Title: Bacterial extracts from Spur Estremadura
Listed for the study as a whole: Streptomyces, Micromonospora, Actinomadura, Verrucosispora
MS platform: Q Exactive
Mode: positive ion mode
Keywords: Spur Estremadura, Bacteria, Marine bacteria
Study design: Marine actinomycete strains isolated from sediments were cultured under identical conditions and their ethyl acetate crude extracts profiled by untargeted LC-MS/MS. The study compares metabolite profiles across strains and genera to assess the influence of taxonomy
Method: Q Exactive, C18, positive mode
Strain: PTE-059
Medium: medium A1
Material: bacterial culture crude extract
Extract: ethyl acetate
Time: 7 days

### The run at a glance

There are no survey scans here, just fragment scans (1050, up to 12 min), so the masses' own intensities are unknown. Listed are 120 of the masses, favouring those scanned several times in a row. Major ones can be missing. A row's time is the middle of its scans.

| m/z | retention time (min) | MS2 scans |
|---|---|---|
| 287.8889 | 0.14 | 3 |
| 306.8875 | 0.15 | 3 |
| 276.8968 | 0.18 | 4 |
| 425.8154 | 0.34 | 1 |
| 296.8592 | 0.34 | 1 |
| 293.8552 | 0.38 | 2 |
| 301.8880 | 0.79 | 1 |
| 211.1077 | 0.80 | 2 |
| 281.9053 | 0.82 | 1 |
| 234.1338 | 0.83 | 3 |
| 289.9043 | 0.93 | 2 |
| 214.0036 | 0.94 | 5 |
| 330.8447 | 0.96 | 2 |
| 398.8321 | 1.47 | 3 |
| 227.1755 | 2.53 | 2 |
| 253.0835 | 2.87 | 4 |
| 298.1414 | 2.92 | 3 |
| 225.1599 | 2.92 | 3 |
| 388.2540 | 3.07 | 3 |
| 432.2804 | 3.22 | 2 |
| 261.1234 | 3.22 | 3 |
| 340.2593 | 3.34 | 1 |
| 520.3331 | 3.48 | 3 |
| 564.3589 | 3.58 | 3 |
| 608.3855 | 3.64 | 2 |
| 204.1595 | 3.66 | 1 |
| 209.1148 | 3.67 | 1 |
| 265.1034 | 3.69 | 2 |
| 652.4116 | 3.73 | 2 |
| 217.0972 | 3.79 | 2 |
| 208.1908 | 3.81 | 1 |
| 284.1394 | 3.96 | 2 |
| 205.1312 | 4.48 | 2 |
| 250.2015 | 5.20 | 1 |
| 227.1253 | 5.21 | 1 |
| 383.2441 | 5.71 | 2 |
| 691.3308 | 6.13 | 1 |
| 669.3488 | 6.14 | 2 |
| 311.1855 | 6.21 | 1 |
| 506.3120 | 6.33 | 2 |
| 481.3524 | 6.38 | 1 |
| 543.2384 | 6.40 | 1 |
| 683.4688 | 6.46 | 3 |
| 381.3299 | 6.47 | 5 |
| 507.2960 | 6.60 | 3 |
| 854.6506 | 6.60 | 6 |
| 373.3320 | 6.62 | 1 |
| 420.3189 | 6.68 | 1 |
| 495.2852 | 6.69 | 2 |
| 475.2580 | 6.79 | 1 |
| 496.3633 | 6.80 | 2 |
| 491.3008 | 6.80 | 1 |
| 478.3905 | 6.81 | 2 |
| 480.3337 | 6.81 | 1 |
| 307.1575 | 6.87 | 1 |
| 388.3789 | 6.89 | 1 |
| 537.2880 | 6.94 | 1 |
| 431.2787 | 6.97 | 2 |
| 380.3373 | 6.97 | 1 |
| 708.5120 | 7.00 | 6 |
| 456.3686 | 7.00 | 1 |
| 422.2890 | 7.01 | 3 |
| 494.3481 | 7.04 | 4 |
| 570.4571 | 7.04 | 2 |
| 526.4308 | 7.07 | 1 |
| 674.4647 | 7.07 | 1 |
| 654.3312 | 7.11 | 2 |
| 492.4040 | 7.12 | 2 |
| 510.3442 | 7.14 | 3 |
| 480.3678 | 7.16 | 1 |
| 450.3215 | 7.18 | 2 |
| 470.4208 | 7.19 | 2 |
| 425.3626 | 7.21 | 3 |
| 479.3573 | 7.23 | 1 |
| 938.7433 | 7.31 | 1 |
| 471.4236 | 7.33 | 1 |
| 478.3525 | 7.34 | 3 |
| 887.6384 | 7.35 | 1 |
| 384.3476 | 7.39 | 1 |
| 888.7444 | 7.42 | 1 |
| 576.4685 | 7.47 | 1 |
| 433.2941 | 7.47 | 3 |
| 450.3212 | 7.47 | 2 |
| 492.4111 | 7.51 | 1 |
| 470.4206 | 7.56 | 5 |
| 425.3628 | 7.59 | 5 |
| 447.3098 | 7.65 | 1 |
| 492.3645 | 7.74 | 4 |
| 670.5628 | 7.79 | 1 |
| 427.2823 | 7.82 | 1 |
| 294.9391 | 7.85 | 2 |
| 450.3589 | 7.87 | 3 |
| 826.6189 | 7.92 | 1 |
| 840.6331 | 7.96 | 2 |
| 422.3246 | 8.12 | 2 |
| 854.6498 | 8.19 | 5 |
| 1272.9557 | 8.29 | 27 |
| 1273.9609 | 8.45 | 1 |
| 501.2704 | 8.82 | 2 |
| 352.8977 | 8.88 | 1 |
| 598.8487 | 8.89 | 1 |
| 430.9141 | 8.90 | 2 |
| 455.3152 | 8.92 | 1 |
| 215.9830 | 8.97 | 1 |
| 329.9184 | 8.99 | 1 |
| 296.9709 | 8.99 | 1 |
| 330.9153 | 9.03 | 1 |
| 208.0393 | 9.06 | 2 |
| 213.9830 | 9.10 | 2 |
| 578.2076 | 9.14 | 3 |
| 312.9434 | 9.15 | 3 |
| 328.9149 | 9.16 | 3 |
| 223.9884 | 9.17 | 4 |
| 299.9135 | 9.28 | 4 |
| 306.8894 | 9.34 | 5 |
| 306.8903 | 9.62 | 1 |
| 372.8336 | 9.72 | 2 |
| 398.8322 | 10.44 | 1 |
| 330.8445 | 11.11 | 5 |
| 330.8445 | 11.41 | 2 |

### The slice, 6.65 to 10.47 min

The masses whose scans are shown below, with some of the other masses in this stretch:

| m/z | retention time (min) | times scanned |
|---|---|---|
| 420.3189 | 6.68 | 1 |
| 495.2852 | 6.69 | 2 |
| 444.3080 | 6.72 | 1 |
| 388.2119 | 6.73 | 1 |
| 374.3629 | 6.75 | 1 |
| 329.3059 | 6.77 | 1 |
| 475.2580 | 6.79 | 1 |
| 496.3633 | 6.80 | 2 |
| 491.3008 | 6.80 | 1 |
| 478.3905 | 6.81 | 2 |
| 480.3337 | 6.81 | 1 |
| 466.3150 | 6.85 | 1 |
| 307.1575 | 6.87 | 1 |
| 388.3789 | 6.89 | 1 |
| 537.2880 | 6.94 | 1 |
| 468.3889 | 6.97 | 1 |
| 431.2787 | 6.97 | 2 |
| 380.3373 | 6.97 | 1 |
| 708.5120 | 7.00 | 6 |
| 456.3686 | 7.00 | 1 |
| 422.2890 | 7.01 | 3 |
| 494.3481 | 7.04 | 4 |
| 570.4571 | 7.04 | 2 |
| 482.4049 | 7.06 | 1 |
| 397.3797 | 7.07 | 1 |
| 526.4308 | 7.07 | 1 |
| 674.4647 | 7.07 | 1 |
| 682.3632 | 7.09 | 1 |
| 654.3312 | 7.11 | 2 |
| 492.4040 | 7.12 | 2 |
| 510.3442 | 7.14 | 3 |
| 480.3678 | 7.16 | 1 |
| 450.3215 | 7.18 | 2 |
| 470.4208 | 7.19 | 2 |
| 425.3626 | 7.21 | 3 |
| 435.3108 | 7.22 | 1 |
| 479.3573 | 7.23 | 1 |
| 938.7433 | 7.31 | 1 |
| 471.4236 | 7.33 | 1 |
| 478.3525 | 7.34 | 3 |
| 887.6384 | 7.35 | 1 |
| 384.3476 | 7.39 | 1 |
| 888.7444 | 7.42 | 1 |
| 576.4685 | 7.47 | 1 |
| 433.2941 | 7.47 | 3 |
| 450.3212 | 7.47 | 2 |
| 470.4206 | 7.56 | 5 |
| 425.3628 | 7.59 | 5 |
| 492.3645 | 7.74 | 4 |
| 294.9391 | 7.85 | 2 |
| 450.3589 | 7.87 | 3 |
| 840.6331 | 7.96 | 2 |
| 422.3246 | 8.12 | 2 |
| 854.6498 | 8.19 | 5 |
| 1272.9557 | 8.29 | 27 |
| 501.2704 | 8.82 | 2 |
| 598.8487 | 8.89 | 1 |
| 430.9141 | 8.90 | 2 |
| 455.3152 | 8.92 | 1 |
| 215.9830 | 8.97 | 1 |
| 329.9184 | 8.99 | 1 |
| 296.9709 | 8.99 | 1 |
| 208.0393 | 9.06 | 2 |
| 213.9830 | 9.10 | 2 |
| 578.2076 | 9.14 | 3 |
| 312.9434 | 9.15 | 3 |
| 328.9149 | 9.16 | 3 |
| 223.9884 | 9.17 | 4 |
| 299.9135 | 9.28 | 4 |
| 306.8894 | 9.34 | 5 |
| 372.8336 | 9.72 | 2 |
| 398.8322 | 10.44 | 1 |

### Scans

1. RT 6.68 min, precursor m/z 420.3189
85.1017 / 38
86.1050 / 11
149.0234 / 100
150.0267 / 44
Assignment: Ion C26H43O4+, likely [M+H]+ of C26H42O4; structure open. Class: Benzene and substituted derivatives. What was isolated is the M+1 isotope of that ion.

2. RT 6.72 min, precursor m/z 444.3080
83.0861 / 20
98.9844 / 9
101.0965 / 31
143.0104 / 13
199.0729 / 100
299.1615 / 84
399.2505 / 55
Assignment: Ion C20H47NO7P+, likely [M+NH4]+ of C20H43O7P; structure open.
Peak assignments:
- 83.0861 = C6H11+
- 98.9844 = H4O4P+
- 101.0965 = C6H13O+
- 143.0104 = C2H8O5P+
- 199.0729 = C6H16O5P+
- 299.1615 = C12H28O6P+ (C8H19NO lost)
- 399.2505 = C18H40O7P+ (C2H7N lost)
Structure candidates for C20H43O7P [M+NH4]+, most likely first:
- CCCCCCOCCOP(=O)(OCCOCCCC)OCCOCCCC (in silico): 10%
- other: 90%

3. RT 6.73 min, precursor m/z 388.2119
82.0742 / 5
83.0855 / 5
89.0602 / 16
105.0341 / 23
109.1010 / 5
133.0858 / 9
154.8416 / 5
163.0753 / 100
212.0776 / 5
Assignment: Best ion formula, uncertain: C22H30NO5+.
Peak assignments:
- 83.0855 = C6H11+
- 105.0341 = C7H5O+
- 109.1010 = C8H13+
- 163.0753 = C10H11O2+

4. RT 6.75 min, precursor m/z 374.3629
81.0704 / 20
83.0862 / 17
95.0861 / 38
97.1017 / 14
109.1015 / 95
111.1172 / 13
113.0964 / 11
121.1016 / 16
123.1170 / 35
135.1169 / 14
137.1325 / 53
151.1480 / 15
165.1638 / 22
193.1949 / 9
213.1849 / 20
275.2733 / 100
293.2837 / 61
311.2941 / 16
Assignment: Ion C22H48NO3+, likely [M+NH4]+ of C22H44O3; structure open.
Peak assignments:
- 81.0704 = C6H9+
- 83.0862 = C6H11+
- 95.0861 = C7H11+
- 97.1017 = C7H13+
- 109.1015 = C8H13+
- 111.1172 = C8H15+
- 113.0964 = C7H13O+
- 121.1016 = C9H13+
- 123.1170 = C9H15+
- 135.1169 = C10H15+
- 137.1325 = C10H17+
- 151.1480 = C11H19+
- 165.1638 = C12H21+
- 193.1949 = C14H25+
- 275.2733 = C20H35+
- 293.2837 = C20H37O+
- 311.2941 = C20H39O2+

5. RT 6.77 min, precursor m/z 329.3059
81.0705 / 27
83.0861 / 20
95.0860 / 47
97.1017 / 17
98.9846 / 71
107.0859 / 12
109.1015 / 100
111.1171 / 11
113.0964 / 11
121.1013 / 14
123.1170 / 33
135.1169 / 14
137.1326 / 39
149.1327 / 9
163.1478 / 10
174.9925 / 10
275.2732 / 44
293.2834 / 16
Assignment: Best ion formula, uncertain: C20H41O3+.
Peak assignments:
- 81.0705 = C6H9+
- 83.0861 = C6H11+
- 95.0860 = C7H11+
- 97.1017 = C7H13+
- 107.0859 = C8H11+
- 109.1015 = C8H13+
- 111.1171 = C8H15+
- 113.0964 = C7H13O+
- 121.1013 = C9H13+
- 123.1170 = C9H15+
- 135.1169 = C10H15+
- 137.1326 = C10H17+
- 149.1327 = C11H17+
- 163.1478 = C12H19+
- 275.2732 = C20H35+ (3 H2O lost)
- 293.2834 = C20H37O+ (2 H2O lost)

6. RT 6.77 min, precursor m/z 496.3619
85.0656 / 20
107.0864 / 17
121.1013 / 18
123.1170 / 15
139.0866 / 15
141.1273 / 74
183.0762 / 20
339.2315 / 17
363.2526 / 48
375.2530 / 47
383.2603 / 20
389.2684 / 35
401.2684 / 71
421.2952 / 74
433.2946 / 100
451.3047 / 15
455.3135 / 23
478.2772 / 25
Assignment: Ion C28H50NO6+, likely [M+NH4]+ of C28H46O6; structure open.
Peak assignments:
- 85.0656 = C5H9O+
- 107.0864 = C8H11+
- 121.1013 = C9H13+
- 123.1170 = C9H15+
- 141.1273 = C9H17O+
- 363.2526 = C22H35O4+ (C6H15NO2 lost)
- 383.2603 = C25H35O3+
- 401.2684 = C25H37O4+
- 421.2952 = C25H41O5+ (C3H9NO lost)
- 433.2946 = C26H41O5+
- 451.3047 = C26H43O6+ (C2H7N lost)

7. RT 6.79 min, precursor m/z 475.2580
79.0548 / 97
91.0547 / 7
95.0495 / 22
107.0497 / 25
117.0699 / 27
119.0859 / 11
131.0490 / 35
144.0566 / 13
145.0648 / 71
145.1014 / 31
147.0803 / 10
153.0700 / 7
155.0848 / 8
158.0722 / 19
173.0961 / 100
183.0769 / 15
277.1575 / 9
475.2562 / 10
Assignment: Small ions: 145.1014 C11H13+, 119.0859 C9H11+, 117.0699 C9H9+, 107.0497 C7H7O+, 95.0495 C6H7O+, 91.0547 C7H7+, 79.0548 C6H7+. Ranked ion formulas (unconfirmed): C29H35N2O4+, score 0.09.

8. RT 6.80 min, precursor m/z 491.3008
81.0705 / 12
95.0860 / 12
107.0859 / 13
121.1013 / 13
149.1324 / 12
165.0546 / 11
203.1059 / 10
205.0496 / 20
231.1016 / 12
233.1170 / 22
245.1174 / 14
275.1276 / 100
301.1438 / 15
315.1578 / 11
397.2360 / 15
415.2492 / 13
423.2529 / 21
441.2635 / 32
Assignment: The ion is C28H43O7+.
Peak assignments:
- 81.0705 = C6H9+
- 95.0860 = C7H11+
- 107.0859 = C8H11+
- 121.1013 = C9H13+
- 149.1324 = C11H17+
- 165.0546 = C9H9O3+
- 203.1059 = C13H15O2+
- 205.0496 = C11H9O4+
- 231.1016 = C14H15O3+
- 233.1170 = C14H17O3+
- 245.1174 = C15H17O3+
- 275.1276 = C16H19O4+
- 301.1438 = C18H21O4+ (C10H22O3 lost)
- 397.2360 = C25H33O4+
- 415.2492 = C25H35O5+ (C3H8O2 lost)
- 423.2529 = C27H35O4+
- 441.2635 = C27H37O5+

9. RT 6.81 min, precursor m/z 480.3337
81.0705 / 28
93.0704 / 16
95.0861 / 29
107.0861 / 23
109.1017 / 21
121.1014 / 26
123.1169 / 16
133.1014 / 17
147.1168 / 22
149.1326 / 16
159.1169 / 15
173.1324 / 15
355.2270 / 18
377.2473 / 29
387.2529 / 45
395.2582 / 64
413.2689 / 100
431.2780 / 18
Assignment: Best ion formula, uncertain: C27H46NO6+.
Peak assignments:
- 81.0705 = C6H9+
- 93.0704 = C7H9+
- 95.0861 = C7H11+
- 107.0861 = C8H11+
- 109.1017 = C8H13+
- 121.1014 = C9H13+
- 123.1169 = C9H15+
- 133.1014 = C10H13+
- 147.1168 = C11H15+
- 149.1326 = C11H17+
- 159.1169 = C12H15+
- 173.1324 = C13H17+
- 377.2473 = C26H33O2+
- 387.2529 = C24H35O4+
- 395.2582 = C26H35O3+
- 413.2689 = C26H37O4+
- 431.2780 = C26H39O5+

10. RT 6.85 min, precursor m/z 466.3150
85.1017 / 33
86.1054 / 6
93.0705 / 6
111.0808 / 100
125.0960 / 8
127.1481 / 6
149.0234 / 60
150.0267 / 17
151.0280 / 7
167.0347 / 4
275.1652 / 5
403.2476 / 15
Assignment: Ion C26H44NO6+, likely [M+NH4]+ of C26H40O6; structure open.
Peak assignments:
- 85.1017 = C6H13+
- 93.0705 = C7H9+
- 111.0808 = C7H11O+
- 125.0960 = C8H13O+
- 127.1481 = C9H19+
- 149.0234 = C8H5O3+
- 167.0347 = C8H7O4+
- 275.1652 = C17H23O3+ (C9H21NO3 lost)
- 403.2476 = C24H35O5+

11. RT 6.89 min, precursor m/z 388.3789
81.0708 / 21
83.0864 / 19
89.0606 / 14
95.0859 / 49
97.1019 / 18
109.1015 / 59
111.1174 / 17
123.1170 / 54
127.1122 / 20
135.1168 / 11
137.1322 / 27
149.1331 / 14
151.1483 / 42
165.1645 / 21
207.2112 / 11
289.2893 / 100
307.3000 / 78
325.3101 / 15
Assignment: Best ion formula, uncertain: C23H50NO3+.
Peak assignments:
- 81.0708 = C6H9+
- 83.0864 = C6H11+
- 95.0859 = C7H11+
- 97.1019 = C7H13+
- 109.1015 = C8H13+
- 111.1174 = C8H15+
- 123.1170 = C9H15+
- 127.1122 = C8H15O+
- 135.1168 = C10H15+
- 137.1322 = C10H17+
- 149.1331 = C11H17+
- 151.1483 = C11H19+
- 165.1645 = C12H21+
- 207.2112 = C15H27+
- 289.2893 = C21H37+
- 307.3000 = C21H39O+
- 325.3101 = C21H41O2+

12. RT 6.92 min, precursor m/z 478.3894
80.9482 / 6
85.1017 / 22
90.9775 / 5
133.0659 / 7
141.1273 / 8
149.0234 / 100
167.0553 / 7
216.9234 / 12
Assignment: Ion C29H52NO4+, likely [M+NH4]+ of C29H48O4; structure open. This scan alone may not settle the call.
Peak assignments:
- 85.1017 = C6H13+
- 133.0659 = C9H9O+
- 141.1273 = C9H17O+
- 149.0234 = C8H5O3+

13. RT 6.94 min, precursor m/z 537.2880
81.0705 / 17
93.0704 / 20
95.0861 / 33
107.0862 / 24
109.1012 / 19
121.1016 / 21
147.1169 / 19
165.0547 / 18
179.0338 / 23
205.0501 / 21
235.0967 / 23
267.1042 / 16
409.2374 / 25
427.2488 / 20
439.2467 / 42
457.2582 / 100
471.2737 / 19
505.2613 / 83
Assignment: Ion C29H45O7S+, likely [M+H]+ of C29H44O7S; structure open.
Peak assignments:
- 81.0705 = C6H9+
- 93.0704 = C7H9+
- 95.0861 = C7H11+
- 107.0862 = C8H11+
- 109.1012 = C8H13+
- 121.1016 = C9H13+
- 147.1169 = C11H15+
- 165.0547 = C9H9O3+
- 179.0338 = C9H7O4+
- 205.0501 = C11H9O4+
- 235.0967 = C13H15O4+
- 267.1042 = C14H19O3S+
- 409.2374 = C26H33O4+
- 427.2488 = C26H35O5+
- 439.2467 = C27H35O5+
- 457.2582 = C27H37O6+
- 471.2737 = C28H39O6+
- 505.2613 = C28H41O6S+ (CH4O lost)

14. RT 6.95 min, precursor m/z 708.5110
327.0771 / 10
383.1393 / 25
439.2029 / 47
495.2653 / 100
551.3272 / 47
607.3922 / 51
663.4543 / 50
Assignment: Precursor loses C2H7N to 663.4543. Ranked ion formulas (unconfirmed): C44H71NO4P+, score 0.13.

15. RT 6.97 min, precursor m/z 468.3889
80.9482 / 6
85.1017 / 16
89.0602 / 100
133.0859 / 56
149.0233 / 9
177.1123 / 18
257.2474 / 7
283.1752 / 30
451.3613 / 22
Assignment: Ion C24H54NO7+, likely [M+NH4]+ of C24H50O7; structure open. Class: Organooxygen compounds.
Peak assignments:
- 85.1017 = C6H13+
- 257.2474 = C16H33O2+
- 283.1752 = C12H27O7+ (C12H27N lost)
- 451.3613 = C24H51O7+ (NH3 lost)
Structure candidates for C24H50O7 [M+NH4]+, most likely first:
- Hexaethylene glycol monododecyl ether, CCCCCCCCCCCCOCCOCCOCCOCCOCCOCCO: 38%
- CCCCCCCCCCC(C)OCCOCCOCCOCCOCCOCCO (in silico): 5%
- other: 57%

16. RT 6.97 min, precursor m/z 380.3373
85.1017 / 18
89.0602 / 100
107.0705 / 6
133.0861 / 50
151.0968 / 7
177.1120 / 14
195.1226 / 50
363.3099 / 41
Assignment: [M+NH4]+ of C20H42O5; probably 3,6,9,12-Tetraoxatetracosan-1-ol, CCCCCCCCCCCCOCCOCCOCCOCCO or a near isomer. Class: Organooxygen compounds.
Peak assignments:
- 85.1017 = C6H13+
- 107.0705 = C4H11O3+
- 151.0968 = C6H15O4+
- 195.1226 = C8H19O5+ (C12H27N lost)
- 363.3099 = C20H43O5+ (NH3 lost)

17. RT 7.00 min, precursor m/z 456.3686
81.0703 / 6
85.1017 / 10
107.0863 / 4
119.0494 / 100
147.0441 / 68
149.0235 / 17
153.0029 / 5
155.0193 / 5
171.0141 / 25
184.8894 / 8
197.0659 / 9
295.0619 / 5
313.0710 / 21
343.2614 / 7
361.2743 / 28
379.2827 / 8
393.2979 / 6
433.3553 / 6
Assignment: Small ions: 85.1017 C6H13+, 81.0703 C6H9+.

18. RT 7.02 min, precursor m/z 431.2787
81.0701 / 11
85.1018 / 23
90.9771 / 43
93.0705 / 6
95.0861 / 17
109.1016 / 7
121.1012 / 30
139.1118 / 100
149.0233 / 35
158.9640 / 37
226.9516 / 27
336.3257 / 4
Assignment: Small ions: 121.1012 C9H13+, 109.1016 C8H13+, 95.0861 C7H11+, 93.0705 C7H9+, 85.1018 C6H13+, 81.0701 C6H9+.

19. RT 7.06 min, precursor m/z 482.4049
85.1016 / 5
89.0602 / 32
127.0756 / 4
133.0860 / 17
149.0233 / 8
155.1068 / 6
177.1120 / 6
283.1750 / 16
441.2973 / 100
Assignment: Ion C25H56NO7+, likely [M+NH4]+ of C25H52O7; structure open. Much of the strong signal is not assigned to this ion.

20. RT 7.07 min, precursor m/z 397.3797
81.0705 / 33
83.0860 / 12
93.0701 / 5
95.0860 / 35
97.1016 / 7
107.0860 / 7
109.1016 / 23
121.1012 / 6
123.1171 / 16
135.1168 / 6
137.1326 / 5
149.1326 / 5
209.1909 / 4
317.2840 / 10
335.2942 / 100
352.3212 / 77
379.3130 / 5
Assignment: Precursor loses C2H7N to 352.3212. Small ions: 137.1326 C10H17+, 135.1168 C10H15+, 123.1171 C9H15+, 121.1012 C9H13+, 109.1016 C8H13+, 107.0860 C8H11+, 97.1016 C7H13+, 95.0860 C7H11+, 93.0701 C7H9+, 83.0860 C6H11+, 81.0705 C6H9+. Ranked ion formulas (unconfirmed): C24H49N2O2+, score 0.14.

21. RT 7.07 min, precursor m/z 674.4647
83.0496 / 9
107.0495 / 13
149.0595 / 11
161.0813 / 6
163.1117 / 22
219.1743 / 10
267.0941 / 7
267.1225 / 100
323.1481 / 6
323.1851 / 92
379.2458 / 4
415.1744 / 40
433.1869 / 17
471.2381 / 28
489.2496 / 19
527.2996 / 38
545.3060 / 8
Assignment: [M+NH4]+ of C39H60O8, probably CC(C)(C)c1cc(CCC(=O)OCC(CO)(CO)COC(=O)CCc2cc(C(C)(C)C)c(O)c(C(C)(C)C)c2)cc(C(C)(C)C)c1O. Class: Benzene and substituted derivatives.
Peak assignments:
- 83.0496 = C5H7O+
- 107.0495 = C7H7O+ hydroxybenzyl
- 149.0595 = C9H9O2+
- 161.0813 = C7H13O4+
- 163.1117 = C11H15O+
- 219.1743 = C15H23O+ (*Cc1cc(C(C)(C)C)c(O)c(C(C)(C)C)c1)
- 267.1225 = C14H19O5+
- 323.1481 = C17H23O6+
- 323.1851 = C18H27O5+
- 433.1869 = C23H29O8+
- 489.2496 = C27H37O8+ (C12H27N lost)
Structure candidates for C39H60O8 [M+NH4]+, most likely first:
- CC(C)(C)c1cc(CCC(=O)OCC(CO)(CO)COC(=O)CCc2cc(C(C)(C)C)c(O)c(C(C)(C)C)c2)cc(C(C)(C)C)c1O: 77%
- other: 23%

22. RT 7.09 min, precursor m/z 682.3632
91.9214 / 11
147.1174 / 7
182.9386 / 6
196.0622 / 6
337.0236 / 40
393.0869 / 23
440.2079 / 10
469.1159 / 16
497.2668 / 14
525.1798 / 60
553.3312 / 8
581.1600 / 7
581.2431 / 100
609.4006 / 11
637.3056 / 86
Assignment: Precursor loses C2H7N to 637.3056. Small ions: 147.1174 C11H15+.

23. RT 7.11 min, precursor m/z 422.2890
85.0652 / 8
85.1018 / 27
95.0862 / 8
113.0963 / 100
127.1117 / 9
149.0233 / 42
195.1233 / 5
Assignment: Best ion formula, uncertain: C24H40NO5+. This scan alone may not settle the call.
Peak assignments:
- 85.0652 = C5H9O+
- 85.1018 = C6H13+
- 95.0862 = C7H11+
- 113.0963 = C7H13O+
- 127.1117 = C8H15O+
- 149.0233 = C8H5O3+
- 195.1233 = C8H19O5+

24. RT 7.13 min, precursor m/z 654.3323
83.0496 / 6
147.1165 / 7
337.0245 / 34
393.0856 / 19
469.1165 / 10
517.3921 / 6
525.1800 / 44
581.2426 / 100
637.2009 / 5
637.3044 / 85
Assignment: Tentatively CC(C)(C)c1ccc(OP2(=O)OCC3(CO2)COP(=O)(Oc2ccc(C(C)(C)C)cc2C(C)(C)C)OC3)c(C(C)(C)C)c1 (C33H50O8P2, [M+NH4]+). Class: Organic phosphoric acids and derivatives.
Peak assignments:
- 83.0496 = C5H7O+
- 147.1165 = C11H15+
- 337.0245 = C11H15O8P2+
- 393.0856 = C15H23O8P2+
- 469.1165 = C21H27O8P2+ (C12H27N lost)
- 525.1800 = C25H35O8P2+ (C8H19N lost)
- 581.2426 = C29H43O8P2+ (C4H11N lost)
- 637.3044 = C33H51O8P2+ (NH3 lost)
Structure candidates for C33H50O8P2 [M+NH4]+, most likely first:
- CC(C)(C)c1ccc(OP2(=O)OCC3(CO2)COP(=O)(Oc2ccc(C(C)(C)C)cc2C(C)(C)C)OC3)c(C(C)(C)C)c1: 66%
- other: 34%

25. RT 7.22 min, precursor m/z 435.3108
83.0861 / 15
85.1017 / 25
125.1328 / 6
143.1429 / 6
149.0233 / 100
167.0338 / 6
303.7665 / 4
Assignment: Best ion formula, uncertain: C26H43O5+. Another ion of the same compound would help confirm this.
Peak assignments:
- 83.0861 = C6H11+
- 85.1017 = C6H13+
- 125.1328 = C9H17+
- 143.1429 = C9H19O+
- 149.0233 = C8H5O3+
- 167.0338 = C8H7O4+

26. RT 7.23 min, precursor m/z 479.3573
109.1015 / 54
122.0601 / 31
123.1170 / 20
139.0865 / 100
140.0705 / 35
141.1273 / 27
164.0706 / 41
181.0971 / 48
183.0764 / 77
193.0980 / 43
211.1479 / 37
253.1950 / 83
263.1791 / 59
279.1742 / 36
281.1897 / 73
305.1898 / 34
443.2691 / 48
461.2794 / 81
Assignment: Best ion formula, uncertain: C28H48NO5+. What was isolated is the M+1 isotope of that ion.

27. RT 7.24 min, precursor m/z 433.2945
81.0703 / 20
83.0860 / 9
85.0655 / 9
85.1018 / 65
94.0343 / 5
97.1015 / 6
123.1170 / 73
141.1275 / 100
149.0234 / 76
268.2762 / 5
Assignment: Ion C26H41O5+, likely [M+H]+ of C26H40O5; structure open. Class: Benzene and substituted derivatives.
Peak assignments:
- 81.0703 = C6H9+
- 83.0860 = C6H11+
- 85.0655 = C5H9O+
- 85.1018 = C6H13+
- 97.1015 = C7H13+
- 123.1170 = C9H15+
- 141.1275 = C9H17O+
- 149.0234 = C8H5O3+

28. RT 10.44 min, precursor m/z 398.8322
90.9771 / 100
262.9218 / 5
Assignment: Reads as inorganic or metal-containing ion.

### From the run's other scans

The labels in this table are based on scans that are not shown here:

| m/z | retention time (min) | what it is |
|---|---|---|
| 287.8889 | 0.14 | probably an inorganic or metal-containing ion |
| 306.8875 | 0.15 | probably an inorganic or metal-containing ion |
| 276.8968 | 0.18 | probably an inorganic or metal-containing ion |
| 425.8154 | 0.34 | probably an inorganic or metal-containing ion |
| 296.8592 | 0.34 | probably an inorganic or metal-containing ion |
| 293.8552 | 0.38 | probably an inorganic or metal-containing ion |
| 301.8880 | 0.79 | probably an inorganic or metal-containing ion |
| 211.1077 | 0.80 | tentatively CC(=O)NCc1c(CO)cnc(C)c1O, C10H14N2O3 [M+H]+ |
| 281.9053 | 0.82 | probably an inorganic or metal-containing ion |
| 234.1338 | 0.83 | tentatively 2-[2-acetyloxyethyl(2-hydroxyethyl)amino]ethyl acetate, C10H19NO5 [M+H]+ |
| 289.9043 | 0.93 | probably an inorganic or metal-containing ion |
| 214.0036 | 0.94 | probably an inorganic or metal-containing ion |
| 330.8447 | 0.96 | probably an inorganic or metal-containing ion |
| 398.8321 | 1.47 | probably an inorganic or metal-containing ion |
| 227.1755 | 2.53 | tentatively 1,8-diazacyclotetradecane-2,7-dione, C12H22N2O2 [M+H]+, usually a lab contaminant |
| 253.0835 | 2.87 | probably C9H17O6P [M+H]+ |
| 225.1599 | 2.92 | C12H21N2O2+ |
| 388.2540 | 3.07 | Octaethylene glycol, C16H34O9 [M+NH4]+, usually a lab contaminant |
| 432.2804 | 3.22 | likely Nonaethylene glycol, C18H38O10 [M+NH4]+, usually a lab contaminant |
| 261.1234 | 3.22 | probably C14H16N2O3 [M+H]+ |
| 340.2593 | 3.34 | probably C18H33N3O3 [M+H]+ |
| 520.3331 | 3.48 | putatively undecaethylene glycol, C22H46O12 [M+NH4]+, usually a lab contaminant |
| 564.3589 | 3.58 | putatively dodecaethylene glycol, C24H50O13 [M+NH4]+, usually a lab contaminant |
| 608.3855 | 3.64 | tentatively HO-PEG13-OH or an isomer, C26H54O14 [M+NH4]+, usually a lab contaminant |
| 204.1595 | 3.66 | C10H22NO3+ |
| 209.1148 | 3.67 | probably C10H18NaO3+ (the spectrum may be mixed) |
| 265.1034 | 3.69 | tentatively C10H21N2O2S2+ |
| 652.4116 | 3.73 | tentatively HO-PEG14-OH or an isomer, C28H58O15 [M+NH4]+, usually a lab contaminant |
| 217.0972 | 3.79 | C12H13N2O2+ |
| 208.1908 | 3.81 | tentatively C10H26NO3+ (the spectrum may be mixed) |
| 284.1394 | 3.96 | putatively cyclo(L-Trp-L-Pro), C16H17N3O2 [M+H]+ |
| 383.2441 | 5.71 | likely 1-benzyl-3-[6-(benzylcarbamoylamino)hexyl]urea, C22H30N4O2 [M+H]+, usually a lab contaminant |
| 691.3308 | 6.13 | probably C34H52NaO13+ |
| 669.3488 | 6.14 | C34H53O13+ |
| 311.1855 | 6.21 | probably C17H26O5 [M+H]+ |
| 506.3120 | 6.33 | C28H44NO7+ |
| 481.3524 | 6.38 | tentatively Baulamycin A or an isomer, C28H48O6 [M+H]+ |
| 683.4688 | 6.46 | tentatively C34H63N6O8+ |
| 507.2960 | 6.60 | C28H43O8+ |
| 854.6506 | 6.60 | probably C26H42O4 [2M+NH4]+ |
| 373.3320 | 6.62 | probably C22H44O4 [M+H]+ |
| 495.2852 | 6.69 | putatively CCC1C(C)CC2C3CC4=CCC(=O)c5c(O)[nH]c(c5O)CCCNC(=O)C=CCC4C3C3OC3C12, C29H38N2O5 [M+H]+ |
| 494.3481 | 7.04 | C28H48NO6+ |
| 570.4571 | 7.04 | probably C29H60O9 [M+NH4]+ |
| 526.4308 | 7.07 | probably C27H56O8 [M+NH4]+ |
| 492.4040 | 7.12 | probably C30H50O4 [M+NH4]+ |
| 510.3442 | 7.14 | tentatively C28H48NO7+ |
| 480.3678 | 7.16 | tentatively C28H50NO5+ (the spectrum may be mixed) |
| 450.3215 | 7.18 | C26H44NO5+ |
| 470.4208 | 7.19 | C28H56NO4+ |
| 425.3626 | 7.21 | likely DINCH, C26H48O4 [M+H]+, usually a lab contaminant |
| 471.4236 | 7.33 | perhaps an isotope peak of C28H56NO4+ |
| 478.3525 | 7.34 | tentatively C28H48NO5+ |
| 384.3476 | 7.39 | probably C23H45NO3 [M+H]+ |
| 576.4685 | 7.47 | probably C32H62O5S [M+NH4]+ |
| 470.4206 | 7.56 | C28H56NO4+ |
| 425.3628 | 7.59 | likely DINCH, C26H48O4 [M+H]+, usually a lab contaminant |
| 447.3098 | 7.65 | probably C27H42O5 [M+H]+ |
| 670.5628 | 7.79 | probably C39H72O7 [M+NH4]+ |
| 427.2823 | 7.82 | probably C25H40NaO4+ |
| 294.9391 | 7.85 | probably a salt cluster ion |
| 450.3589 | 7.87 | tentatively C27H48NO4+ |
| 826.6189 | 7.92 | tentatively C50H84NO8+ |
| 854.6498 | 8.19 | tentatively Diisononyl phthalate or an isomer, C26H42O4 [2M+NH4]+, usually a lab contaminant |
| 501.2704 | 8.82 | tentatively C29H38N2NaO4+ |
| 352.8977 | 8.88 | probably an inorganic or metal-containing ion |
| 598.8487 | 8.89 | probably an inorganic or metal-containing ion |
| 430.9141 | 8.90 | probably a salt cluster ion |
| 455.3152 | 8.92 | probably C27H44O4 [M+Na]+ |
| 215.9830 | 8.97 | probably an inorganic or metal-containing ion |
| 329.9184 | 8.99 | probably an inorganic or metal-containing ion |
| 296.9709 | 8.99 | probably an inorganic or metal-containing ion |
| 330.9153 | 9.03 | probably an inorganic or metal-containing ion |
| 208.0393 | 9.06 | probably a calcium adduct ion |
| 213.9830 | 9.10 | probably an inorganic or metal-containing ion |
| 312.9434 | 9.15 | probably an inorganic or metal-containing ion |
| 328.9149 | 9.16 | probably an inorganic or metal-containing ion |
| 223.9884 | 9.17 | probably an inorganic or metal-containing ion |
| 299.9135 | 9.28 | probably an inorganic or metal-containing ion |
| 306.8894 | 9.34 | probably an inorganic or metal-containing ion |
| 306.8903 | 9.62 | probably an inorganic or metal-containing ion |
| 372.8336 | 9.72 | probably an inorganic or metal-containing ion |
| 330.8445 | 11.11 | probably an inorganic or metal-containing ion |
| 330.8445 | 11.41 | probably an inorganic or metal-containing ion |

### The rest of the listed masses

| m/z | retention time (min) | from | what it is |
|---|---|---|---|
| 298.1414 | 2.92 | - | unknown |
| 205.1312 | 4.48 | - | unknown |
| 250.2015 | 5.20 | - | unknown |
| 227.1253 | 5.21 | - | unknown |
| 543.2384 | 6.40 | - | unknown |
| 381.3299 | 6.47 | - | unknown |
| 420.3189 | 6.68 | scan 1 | perhaps an isotope peak of C26H43O4+ |
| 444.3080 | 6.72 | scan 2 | probably C20H43O7P [M+NH4]+ |
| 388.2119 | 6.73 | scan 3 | tentatively C22H30NO5+ |
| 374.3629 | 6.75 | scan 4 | probably C22H44O3 [M+NH4]+ |
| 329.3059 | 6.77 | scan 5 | tentatively C20H41O3+ |
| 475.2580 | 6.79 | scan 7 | unknown |
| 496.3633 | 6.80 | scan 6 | probably C28H46O6 [M+NH4]+ |
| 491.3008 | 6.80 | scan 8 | C28H43O7+ |
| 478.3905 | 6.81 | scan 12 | probably C29H48O4 [M+NH4]+ |
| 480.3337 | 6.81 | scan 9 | tentatively C27H46NO6+ |
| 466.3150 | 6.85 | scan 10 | probably C26H40O6 [M+NH4]+ |
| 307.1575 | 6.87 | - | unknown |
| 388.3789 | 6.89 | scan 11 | tentatively C23H50NO3+ |
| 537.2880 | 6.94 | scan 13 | probably C29H44O7S [M+H]+ |
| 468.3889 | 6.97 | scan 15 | probably C24H50O7 [M+NH4]+ |
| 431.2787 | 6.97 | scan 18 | unknown |
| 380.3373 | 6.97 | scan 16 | likely 3,6,9,12-Tetraoxatetracosan-1-ol or an isomer, C20H42O5 [M+NH4]+, usually a lab contaminant |
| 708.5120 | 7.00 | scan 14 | unknown |
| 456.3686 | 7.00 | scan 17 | unknown |
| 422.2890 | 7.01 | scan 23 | tentatively C24H40NO5+ |
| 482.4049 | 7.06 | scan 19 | probably C25H52O7 [M+NH4]+ (the spectrum may be mixed) |
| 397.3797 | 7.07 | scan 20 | unknown |
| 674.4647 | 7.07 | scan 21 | likely CC(C)(C)c1cc(CCC(=O)OCC(CO)(CO)COC(=O)CCc2cc(C(C)(C)C)c(O)c(C(C)(C)C)c2)cc(C(C)(C)C)c1O, C39H60O8 [M+NH4]+, usually a lab contaminant |
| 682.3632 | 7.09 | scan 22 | unknown |
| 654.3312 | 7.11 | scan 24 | tentatively CC(C)(C)c1ccc(OP2(=O)OCC3(CO2)COP(=O)(Oc2ccc(C(C)(C)C)cc2C(C)(C)C)OC3)c(C(C)(C)C)c1, C33H50O8P2 [M+NH4]+, usually a lab contaminant |
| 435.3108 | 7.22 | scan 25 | tentatively C26H43O5+ |
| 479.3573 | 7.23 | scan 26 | perhaps an isotope peak of C28H48NO5+ |
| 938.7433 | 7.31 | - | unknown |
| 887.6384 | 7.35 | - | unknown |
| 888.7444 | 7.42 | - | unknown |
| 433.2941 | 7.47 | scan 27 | probably C26H40O5 [M+H]+ |
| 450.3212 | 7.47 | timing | probably [M+NH4]+ of the molecule that gives 433.2941 (C26H40O5) |
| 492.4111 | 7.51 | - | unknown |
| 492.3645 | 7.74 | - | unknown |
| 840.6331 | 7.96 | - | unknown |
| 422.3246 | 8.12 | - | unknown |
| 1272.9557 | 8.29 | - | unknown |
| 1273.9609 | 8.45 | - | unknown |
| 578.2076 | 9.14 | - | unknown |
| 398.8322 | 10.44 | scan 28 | probably an inorganic or metal-containing ion |

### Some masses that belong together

- At 7.47 min, 2 masses probably come from one molecule, C26H40O5: 433.2941 [M+H]+ and 450.3212 [M+NH4]+.